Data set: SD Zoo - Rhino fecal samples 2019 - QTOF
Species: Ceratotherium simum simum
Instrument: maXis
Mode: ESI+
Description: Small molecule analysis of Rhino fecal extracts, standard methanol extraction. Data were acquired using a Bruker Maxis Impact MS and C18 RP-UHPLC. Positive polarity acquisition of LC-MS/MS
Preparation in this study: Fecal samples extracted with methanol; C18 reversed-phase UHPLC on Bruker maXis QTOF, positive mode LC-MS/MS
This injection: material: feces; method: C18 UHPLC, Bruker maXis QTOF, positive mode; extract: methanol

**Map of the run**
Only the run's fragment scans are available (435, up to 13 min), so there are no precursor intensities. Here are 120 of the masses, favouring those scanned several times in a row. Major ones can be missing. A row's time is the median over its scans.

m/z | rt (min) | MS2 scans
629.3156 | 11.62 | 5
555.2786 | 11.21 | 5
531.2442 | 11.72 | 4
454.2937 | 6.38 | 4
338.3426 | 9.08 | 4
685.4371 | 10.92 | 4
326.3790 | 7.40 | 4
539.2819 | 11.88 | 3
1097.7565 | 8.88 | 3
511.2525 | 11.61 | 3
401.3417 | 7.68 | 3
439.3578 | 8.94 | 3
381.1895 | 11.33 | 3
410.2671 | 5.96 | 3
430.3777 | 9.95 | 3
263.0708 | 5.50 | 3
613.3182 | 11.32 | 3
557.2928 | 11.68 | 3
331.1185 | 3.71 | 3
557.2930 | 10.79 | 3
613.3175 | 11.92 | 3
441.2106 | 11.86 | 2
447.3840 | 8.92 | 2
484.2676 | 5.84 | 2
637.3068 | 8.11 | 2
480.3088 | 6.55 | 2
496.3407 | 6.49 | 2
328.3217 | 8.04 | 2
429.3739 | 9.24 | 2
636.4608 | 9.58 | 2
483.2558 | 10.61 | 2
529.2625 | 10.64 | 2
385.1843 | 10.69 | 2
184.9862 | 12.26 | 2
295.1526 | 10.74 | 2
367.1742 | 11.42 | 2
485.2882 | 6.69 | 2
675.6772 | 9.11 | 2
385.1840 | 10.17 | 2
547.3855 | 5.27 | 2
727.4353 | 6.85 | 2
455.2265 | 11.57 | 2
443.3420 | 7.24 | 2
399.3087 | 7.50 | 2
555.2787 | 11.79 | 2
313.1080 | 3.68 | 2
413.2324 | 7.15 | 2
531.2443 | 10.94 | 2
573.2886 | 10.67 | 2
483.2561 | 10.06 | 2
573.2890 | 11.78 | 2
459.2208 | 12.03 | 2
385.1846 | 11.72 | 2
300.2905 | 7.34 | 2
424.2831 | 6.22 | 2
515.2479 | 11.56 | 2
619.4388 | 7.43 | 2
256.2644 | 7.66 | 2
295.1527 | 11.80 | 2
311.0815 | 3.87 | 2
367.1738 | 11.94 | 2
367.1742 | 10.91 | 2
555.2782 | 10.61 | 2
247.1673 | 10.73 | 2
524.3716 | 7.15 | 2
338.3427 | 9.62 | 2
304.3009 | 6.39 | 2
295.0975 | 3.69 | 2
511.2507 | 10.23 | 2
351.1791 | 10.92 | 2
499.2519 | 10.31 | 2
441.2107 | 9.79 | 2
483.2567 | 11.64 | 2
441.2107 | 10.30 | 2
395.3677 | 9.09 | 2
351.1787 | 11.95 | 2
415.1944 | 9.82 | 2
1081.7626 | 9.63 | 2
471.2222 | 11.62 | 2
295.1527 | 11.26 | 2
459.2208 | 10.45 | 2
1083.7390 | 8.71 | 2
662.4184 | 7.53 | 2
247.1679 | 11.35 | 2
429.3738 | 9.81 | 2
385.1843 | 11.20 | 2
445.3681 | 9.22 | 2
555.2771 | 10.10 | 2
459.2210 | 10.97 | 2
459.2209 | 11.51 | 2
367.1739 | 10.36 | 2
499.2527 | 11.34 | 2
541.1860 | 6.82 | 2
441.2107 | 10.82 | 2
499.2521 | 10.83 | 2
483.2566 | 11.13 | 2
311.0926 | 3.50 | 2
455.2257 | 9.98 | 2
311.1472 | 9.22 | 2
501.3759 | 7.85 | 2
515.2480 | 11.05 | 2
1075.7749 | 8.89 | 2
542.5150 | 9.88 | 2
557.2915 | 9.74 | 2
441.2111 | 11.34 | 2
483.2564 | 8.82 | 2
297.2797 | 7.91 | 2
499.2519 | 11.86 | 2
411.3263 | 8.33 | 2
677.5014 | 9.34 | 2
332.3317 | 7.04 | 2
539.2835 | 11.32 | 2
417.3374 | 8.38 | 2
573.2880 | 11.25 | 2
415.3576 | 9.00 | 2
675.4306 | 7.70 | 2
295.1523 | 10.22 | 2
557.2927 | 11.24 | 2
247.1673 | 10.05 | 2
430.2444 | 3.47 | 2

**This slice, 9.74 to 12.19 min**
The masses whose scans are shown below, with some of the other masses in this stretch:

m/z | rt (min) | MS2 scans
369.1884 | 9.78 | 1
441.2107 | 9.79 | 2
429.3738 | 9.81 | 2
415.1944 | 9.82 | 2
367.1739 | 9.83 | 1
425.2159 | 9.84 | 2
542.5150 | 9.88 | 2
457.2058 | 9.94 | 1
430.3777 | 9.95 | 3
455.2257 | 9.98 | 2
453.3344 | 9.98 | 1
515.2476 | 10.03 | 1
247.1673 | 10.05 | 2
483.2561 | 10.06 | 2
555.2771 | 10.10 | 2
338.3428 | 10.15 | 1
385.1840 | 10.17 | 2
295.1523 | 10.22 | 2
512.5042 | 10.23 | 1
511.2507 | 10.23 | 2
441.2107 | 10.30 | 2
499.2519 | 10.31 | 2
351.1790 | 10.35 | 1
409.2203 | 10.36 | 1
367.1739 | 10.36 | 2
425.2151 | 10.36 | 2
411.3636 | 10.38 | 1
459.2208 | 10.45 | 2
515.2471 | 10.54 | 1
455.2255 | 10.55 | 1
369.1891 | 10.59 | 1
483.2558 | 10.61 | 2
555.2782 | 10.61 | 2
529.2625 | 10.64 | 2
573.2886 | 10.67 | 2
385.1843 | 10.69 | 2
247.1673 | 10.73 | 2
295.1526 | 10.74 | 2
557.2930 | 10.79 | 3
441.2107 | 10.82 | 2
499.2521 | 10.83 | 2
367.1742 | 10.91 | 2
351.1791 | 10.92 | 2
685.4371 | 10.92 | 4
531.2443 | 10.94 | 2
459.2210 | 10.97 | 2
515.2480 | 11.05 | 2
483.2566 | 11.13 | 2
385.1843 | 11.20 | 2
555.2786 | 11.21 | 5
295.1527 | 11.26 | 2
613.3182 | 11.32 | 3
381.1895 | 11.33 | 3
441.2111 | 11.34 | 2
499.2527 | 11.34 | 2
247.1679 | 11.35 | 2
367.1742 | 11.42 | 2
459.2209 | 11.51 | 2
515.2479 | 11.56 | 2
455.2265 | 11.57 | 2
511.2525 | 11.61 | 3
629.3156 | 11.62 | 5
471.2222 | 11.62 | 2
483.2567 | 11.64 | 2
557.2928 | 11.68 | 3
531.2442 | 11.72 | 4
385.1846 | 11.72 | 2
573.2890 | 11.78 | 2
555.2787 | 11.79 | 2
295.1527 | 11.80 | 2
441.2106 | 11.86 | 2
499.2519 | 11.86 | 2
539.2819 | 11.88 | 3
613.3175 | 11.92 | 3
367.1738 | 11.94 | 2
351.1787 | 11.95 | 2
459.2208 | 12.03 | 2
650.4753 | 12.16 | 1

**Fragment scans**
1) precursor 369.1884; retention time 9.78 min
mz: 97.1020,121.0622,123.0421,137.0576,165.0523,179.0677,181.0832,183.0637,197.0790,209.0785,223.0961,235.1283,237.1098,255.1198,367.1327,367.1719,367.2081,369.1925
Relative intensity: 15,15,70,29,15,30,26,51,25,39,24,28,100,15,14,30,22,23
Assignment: Ion formula probably C17H30NaO7+. This ion alone may not settle the call.
Peak formulas, by exact mass: 369.1925 = precursor; 223.0961 = C10H16NaO4+; 183.0637 = C7H12NaO4+; 165.0523 = C7H10NaO3+; 121.0622 = C6H10NaO+; 97.1020 = C7H13+

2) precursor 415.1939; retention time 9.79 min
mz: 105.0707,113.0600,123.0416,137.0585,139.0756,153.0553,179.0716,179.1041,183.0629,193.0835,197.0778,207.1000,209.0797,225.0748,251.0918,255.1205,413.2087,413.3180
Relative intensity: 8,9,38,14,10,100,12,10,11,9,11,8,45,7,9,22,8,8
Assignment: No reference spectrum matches. No formula scored well. By mass alone: 105.0707 C8H9+.

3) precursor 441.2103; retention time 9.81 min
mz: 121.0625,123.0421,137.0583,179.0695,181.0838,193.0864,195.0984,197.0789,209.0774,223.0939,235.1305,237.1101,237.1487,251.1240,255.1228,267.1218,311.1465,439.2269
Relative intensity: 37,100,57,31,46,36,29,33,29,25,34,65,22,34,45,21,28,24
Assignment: C20H34NaO9+; most likely C20H34O9 as [M+Na]+. No structure assigned. A better scan would help confirm this.
Peak formulas, by exact mass: 311.1465 = C14H24NaO6+; 267.1218 = C12H20NaO5+; 193.0864 = C11H13O3+; 121.0625 = C6H10NaO+

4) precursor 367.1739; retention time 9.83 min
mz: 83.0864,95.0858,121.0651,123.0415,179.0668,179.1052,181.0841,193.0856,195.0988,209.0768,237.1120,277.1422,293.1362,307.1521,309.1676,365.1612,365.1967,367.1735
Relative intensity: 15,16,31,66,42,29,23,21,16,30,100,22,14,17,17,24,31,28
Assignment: C17H28NaO7+; most likely C17H28O7 as [M+Na]+. No structure assigned. A better scan would help confirm this.
Peak formulas, by exact mass: 367.1735 = precursor; 309.1676 = C15H26NaO5+; 307.1521 = C15H24NaO5+; 293.1362 = C14H22NaO5+; 277.1422 = C14H22NaO4+; 193.0856 = C9H14NaO3+; 179.1052 = C9H16NaO2+; 121.0651 = C8H9O+; 95.0858 = C7H11+; 83.0864 = C6H11+

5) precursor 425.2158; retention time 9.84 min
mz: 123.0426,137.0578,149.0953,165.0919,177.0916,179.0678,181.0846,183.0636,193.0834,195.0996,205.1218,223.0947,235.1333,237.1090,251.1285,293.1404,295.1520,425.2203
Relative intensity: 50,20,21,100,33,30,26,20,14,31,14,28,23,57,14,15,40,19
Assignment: C20H34NaO8+; most likely C20H34O8 as [M+Na]+. No structure assigned. A better scan would help confirm this.
Peak formulas, by exact mass: 425.2203 = precursor; 251.1285 = C14H19O4+; 223.0947 = C10H16NaO4+; 205.1218 = C11H18NaO2+; 183.0636 = C7H12NaO4+; 177.0916 = C11H13O2+; 165.0919 = C10H13O2+; 149.0953 = C8H14NaO+

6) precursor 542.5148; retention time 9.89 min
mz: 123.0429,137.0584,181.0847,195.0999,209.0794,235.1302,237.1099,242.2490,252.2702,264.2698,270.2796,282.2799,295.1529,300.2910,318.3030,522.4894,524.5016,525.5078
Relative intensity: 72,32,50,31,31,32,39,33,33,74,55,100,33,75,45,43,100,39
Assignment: C33H68NO4+; most likely C33H67NO4 as [M+H]+. No structure assigned.

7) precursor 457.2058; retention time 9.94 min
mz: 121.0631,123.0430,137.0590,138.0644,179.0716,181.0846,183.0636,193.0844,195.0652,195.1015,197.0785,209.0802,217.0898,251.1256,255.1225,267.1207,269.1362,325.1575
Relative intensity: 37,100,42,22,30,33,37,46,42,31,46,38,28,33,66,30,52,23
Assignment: C20H34NaO10+; most likely C20H34O10 as [M+Na]+. No structure assigned. A better scan would help confirm this.
Peak formulas, by exact mass: 269.1362 = C12H22NaO5+; 267.1207 = C12H20NaO5+; 251.1256 = C12H20NaO4+; 195.0652 = C10H11O4+; 193.0844 = C9H14NaO3+; 183.0636 = C7H12NaO4+; 121.0631 = C6H10NaO+

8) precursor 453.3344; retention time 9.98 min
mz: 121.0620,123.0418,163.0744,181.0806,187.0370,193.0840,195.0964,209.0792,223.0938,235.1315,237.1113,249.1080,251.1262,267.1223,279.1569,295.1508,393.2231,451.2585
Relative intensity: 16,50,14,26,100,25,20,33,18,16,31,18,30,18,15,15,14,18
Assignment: Ion formula probably C28H46NaO3+. Much of the strong signal is not assigned to this ion.

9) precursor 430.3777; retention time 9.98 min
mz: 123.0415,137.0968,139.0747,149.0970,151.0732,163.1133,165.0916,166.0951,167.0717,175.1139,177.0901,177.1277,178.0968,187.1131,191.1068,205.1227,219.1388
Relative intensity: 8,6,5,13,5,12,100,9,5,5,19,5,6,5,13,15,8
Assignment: Ion formula probably C29H49O2+. The selected precursor is its M+1 isotope peak.

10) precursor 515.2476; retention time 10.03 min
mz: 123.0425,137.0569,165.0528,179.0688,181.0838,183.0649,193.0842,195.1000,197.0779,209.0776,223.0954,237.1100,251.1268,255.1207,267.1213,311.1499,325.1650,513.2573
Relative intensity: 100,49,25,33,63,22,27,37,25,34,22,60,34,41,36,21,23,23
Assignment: Ion formula probably C21H35N6O9+. This spectrum alone may not be enough to confirm it.
Peak formulas, by exact mass: 311.1499 = C16H23O6+; 251.1268 = C10H15N6O2+; 223.0954 = C8H11N6O2+; 193.0842 = C7H9N6O+; 183.0649 = C7H9N3O3+•

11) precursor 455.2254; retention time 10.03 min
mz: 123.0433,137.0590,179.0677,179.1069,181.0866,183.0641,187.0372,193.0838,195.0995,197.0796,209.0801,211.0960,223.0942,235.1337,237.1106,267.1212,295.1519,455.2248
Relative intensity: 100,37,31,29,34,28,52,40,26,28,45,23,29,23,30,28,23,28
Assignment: C21H36NaO9+; most likely C21H36O9 as [M+Na]+. No structure assigned.
Peak formulas, by exact mass: 455.2248 = precursor; 267.1212 = C12H20NaO5+; 223.0942 = C10H16NaO4+; 211.0960 = C9H16NaO4+; 193.0838 = C9H14NaO3+; 183.0641 = C7H12NaO4+; 179.1069 = C11H15O2+

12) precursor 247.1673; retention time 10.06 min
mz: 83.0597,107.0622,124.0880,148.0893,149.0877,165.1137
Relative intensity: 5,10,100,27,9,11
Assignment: Ion formula probably C12H19N6+. A better scan would help confirm this.
Peak formulas, by exact mass: 165.1137 = C8H13N4+; 124.0880 = C6H10N3+

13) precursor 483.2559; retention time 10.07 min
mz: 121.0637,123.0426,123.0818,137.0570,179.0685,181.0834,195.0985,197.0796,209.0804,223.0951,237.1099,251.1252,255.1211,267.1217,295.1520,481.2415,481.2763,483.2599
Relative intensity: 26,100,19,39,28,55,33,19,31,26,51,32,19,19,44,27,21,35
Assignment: Ion formula probably C23H40NaO9+. A better scan would help confirm this.
Peak formulas, by exact mass: 483.2599 = precursor; 267.1217 = C12H20NaO5+; 223.0951 = C10H16NaO4+; 123.0818 = C8H11O+; 121.0637 = C6H10NaO+

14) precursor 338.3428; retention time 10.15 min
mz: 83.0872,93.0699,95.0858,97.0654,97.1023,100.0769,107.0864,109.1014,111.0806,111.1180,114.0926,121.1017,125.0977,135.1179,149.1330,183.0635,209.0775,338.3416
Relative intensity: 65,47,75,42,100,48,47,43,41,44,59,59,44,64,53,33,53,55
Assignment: C22H44NO+; most likely C22H43NO as [M+H]+. No structure assigned. Class: Fatty Acyls.
Peak formulas, by exact mass: 338.3416 = precursor; 149.1330 = C11H17+; 135.1179 = C10H15+; 125.0977 = C8H13O+; 121.1017 = C9H13+; 114.0926 = C6H12NO+; 111.1180 = C8H15+; 111.0806 = C7H11O+; 109.1014 = C8H13+; 107.0864 = C8H11+; 100.0769 = C5H10NO+; 97.1023 = C7H13+; 97.0654 = C6H9O+; 95.0858 = C7H11+; 93.0699 = C7H9+

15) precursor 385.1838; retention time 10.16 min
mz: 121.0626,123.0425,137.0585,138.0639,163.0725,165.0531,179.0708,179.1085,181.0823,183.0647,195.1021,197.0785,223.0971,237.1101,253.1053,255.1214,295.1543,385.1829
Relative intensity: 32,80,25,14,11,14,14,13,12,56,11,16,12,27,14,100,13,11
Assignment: Ion formula probably C17H30NaO8+. This ion alone may not settle the call.
Peak formulas, by exact mass: 385.1829 = precursor; 253.1053 = C11H18NaO5+; 183.0647 = C7H12NaO4+; 179.1085 = C11H15O2+; 165.0531 = C7H10NaO3+; 121.0626 = C6H10NaO+

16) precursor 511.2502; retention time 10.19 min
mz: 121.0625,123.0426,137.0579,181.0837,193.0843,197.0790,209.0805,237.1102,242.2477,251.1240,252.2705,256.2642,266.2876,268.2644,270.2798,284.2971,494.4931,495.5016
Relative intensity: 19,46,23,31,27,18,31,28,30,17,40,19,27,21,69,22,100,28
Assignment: Ion formula probably C22H35N6O8+. This spectrum alone may not be enough to confirm it.
Peak formulas, by exact mass: 193.0843 = C7H9N6O+
Ranked candidates for C22H34N6O8 [M+H]+: 0.45 CC(NC(=O)C1CCCN1C(=O)CNC(=O)C1CC(O)CN1C(=O)C1CCCN1C(=O)CN)C(=O)O; 0.55 none of these

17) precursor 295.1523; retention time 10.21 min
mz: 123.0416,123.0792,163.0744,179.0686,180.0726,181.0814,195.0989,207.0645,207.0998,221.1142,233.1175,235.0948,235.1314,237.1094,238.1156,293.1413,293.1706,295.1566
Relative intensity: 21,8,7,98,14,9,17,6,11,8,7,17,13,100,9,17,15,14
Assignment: Ion formula probably C14H24NaO5+.

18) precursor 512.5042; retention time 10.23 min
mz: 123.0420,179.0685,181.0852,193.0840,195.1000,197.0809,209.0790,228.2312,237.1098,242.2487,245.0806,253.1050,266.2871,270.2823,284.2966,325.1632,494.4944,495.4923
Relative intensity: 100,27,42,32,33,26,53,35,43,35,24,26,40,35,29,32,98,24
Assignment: Ion formula probably C32H66NO3+. Much of the strong signal is not assigned to this ion.

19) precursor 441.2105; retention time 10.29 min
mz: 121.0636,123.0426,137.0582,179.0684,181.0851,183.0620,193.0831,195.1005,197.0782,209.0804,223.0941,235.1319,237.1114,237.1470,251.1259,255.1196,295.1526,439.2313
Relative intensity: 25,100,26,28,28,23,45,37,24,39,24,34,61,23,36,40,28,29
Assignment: C20H34NaO9+; most likely C20H34O9 as [M+Na]+. No structure assigned. A better scan would help confirm this.
Peak formulas, by exact mass: 251.1259 = C12H20NaO4+; 237.1470 = C12H22NaO3+; 223.0941 = C10H16NaO4+; 121.0636 = C6H10NaO+

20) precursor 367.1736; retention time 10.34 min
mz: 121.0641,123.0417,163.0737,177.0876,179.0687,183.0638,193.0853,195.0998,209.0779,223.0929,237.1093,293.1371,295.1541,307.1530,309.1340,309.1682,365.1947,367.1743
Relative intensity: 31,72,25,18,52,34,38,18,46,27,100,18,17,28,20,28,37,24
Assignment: C17H28NaO7+; most likely C17H28O7 as [M+Na]+. No structure assigned. A better scan would help confirm this.
Peak formulas, by exact mass: 367.1743 = precursor; 309.1682 = C15H26NaO5+; 307.1530 = C15H24NaO5+; 293.1371 = C14H22NaO5+; 193.0853 = C9H14NaO3+; 183.0638 = C7H12NaO4+; 163.0737 = C8H12NaO2+

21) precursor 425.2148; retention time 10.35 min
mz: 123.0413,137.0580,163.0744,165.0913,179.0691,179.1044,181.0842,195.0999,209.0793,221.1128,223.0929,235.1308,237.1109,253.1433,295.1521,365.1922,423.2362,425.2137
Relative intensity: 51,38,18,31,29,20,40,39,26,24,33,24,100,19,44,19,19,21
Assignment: C20H34NaO8+; most likely C20H34O8 as [M+Na]+. No structure assigned.
Peak formulas, by exact mass: 425.2137 = precursor; 253.1433 = C12H22NaO4+; 179.1044 = C9H16NaO2+; 165.0913 = C10H13O2+; 163.0744 = C8H12NaO2+

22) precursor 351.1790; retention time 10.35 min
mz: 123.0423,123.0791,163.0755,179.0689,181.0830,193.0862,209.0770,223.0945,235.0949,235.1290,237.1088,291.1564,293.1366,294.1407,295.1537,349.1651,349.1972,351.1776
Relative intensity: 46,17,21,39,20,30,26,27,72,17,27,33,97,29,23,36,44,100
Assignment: C17H28NaO6+; most likely C17H28O6 as [M+Na]+. No structure assigned.
Peak formulas, by exact mass: 351.1776 = precursor; 293.1366 = C14H22NaO5+; 235.0949 = C11H16NaO4+; 223.0945 = C10H16NaO4+; 193.0862 = C11H13O3+; 163.0755 = C10H11O2+; 123.0791 = C6H12NaO+

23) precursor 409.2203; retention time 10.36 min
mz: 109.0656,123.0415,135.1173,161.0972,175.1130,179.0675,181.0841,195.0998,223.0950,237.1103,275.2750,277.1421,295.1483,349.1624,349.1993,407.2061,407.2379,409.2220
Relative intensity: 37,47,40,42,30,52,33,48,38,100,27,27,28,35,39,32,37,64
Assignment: Ion formula probably C20H34NaO7+. This spectrum alone may not be enough to confirm it.
Peak formulas, by exact mass: 409.2220 = precursor; 349.1993 = C18H30NaO5+; 349.1624 = C17H26NaO6+; 277.1421 = C14H22NaO4+; 223.0950 = C10H16NaO4+; 175.1130 = C12H15O+; 161.0972 = C11H13O+; 135.1173 = C10H15+; 109.0656 = C7H9O+

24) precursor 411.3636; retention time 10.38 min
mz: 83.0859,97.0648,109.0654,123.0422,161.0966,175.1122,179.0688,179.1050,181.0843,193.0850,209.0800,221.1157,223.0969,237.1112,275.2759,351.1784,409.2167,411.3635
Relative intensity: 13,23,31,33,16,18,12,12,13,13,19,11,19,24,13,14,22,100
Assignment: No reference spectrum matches. No formula scored well. By mass alone: 83.0859 C6H11+.

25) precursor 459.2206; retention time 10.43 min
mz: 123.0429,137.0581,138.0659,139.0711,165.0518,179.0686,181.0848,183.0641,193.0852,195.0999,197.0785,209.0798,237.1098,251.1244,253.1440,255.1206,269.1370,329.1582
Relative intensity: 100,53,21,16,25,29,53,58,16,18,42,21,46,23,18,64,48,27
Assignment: Ion formula probably C20H36NaO10+. This ion alone may not settle the call.
Peak formulas, by exact mass: 329.1582 = C14H26NaO7+; 269.1370 = C12H22NaO5+; 253.1440 = C14H21O4+; 193.0852 = C9H14NaO3+; 183.0641 = C7H12NaO4+

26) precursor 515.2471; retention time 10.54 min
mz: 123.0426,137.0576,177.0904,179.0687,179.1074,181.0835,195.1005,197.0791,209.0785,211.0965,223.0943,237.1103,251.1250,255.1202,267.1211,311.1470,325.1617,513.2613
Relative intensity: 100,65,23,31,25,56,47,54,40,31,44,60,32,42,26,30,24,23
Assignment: Ion formula probably C23H40NaO11+. A better scan would help confirm this.
Peak formulas, by exact mass: 311.1470 = C14H24NaO6+; 267.1211 = C12H20NaO5+; 223.0943 = C10H16NaO4+; 211.0965 = C11H15O4+; 179.1074 = C11H15O2+; 177.0904 = C9H14NaO2+

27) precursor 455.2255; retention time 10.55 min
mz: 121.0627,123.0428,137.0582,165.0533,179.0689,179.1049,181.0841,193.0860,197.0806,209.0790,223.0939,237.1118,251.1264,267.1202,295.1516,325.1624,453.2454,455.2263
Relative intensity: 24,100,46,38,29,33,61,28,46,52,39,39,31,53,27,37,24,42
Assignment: C21H36NaO9+; most likely C21H36O9 as [M+Na]+. No structure assigned.
Peak formulas, by exact mass: 455.2263 = precursor; 325.1624 = C15H26NaO6+; 251.1264 = C12H20NaO4+; 193.0860 = C11H13O3+; 179.1049 = C9H16NaO2+; 165.0533 = C7H10NaO3+; 121.0627 = C6H10NaO+

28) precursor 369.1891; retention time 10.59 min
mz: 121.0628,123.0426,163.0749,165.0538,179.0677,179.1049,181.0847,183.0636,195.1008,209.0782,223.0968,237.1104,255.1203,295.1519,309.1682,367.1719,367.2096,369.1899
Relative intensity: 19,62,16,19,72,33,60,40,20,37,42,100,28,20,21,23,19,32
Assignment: Ion formula probably C19H29O7+. A better scan would help confirm this.

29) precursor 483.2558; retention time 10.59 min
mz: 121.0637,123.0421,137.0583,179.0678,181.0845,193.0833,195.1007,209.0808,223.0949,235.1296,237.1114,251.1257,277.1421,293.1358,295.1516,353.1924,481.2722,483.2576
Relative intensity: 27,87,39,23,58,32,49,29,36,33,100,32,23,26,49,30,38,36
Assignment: Ion formula probably C23H40NaO9+. A better scan would help confirm this.
Peak formulas, by exact mass: 483.2576 = precursor; 293.1358 = C14H22NaO5+; 277.1421 = C14H22NaO4+; 251.1257 = C12H20NaO4+; 223.0949 = C10H16NaO4+; 121.0637 = C6H10NaO+

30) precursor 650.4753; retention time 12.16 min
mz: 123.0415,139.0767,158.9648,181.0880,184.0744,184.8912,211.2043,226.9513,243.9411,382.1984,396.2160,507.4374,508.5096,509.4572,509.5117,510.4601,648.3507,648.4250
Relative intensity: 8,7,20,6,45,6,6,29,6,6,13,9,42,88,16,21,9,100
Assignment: The ion is C34H69NO8P+. Class: Glycerophospholipids.
Peak formulas, by exact mass: 509.4572 = C32H61O4+; 508.5096 = C33H66NO2+; 396.2160 = C17H35NO7P+; 184.0744 = C5H15NO4P+; 139.0767 = C8H11O2+

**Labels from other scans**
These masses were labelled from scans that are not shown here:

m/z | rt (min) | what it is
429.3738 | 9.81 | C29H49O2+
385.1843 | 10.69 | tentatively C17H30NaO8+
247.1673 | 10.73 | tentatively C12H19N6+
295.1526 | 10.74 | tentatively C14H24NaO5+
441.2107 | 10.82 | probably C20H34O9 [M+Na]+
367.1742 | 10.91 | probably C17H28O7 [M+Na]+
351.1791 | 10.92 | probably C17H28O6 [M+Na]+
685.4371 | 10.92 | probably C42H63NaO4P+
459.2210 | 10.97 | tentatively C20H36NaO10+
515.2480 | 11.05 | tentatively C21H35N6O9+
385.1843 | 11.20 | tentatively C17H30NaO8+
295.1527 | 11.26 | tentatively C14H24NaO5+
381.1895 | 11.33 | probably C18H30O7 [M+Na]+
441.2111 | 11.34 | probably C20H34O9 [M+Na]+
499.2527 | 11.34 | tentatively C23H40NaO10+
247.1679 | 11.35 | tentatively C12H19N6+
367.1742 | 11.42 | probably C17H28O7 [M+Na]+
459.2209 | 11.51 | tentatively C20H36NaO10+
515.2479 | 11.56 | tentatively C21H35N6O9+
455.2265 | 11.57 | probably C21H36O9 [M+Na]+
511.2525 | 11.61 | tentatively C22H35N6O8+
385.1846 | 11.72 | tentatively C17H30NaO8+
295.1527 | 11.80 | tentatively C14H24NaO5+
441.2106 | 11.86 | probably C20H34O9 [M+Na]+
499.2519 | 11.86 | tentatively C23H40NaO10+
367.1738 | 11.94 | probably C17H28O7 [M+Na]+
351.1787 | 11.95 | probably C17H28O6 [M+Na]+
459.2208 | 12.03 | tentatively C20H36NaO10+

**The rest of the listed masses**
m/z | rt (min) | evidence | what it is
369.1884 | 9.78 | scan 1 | tentatively C17H30NaO7+
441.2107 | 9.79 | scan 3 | probably C20H34O9 [M+Na]+
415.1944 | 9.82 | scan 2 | unknown
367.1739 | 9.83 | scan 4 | probably C17H28O7 [M+Na]+
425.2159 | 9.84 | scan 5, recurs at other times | probably C20H34O8 [M+Na]+ (perhaps background, or a peak's tail)
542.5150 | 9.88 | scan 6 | probably C33H67NO4 [M+H]+
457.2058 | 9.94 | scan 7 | probably C20H34O10 [M+Na]+
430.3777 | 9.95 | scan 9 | perhaps an isotope peak of C29H49O2+
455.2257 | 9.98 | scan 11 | probably C21H36O9 [M+Na]+
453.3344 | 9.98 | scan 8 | tentatively C28H46NaO3+ (the spectrum may be mixed)
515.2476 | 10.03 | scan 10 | tentatively C21H35N6O9+
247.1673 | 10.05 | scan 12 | tentatively C12H19N6+
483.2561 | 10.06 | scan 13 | tentatively C23H40NaO9+
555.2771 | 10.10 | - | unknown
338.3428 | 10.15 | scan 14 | probably C22H43NO [M+H]+
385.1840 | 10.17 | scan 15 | tentatively C17H30NaO8+
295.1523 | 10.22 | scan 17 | tentatively C14H24NaO5+
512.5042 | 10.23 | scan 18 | tentatively C32H66NO3+ (the spectrum may be mixed)
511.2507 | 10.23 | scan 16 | tentatively C22H35N6O8+
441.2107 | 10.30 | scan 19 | probably C20H34O9 [M+Na]+
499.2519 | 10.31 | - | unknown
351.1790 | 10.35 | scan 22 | probably C17H28O6 [M+Na]+
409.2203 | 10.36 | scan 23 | tentatively C20H34NaO7+
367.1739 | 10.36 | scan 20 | probably C17H28O7 [M+Na]+
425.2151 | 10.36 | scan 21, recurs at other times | probably C20H34O8 [M+Na]+ (perhaps background, or a peak's tail)
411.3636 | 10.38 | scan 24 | unknown
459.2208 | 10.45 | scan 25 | tentatively C20H36NaO10+
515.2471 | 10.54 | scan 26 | tentatively C23H40NaO11+
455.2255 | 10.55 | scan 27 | probably C21H36O9 [M+Na]+
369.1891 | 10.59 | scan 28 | tentatively C19H29O7+
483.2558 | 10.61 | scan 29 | tentatively C23H40NaO9+
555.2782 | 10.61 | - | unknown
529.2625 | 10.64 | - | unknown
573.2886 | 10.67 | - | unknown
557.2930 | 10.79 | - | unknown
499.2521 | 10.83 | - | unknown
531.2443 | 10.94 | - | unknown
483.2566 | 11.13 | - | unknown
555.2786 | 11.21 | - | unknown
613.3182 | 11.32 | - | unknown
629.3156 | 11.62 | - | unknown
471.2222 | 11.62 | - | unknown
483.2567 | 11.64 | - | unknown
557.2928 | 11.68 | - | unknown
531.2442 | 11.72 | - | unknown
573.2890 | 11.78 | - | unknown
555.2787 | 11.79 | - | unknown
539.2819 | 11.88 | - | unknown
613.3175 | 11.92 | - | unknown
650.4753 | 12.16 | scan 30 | C34H69NO8P+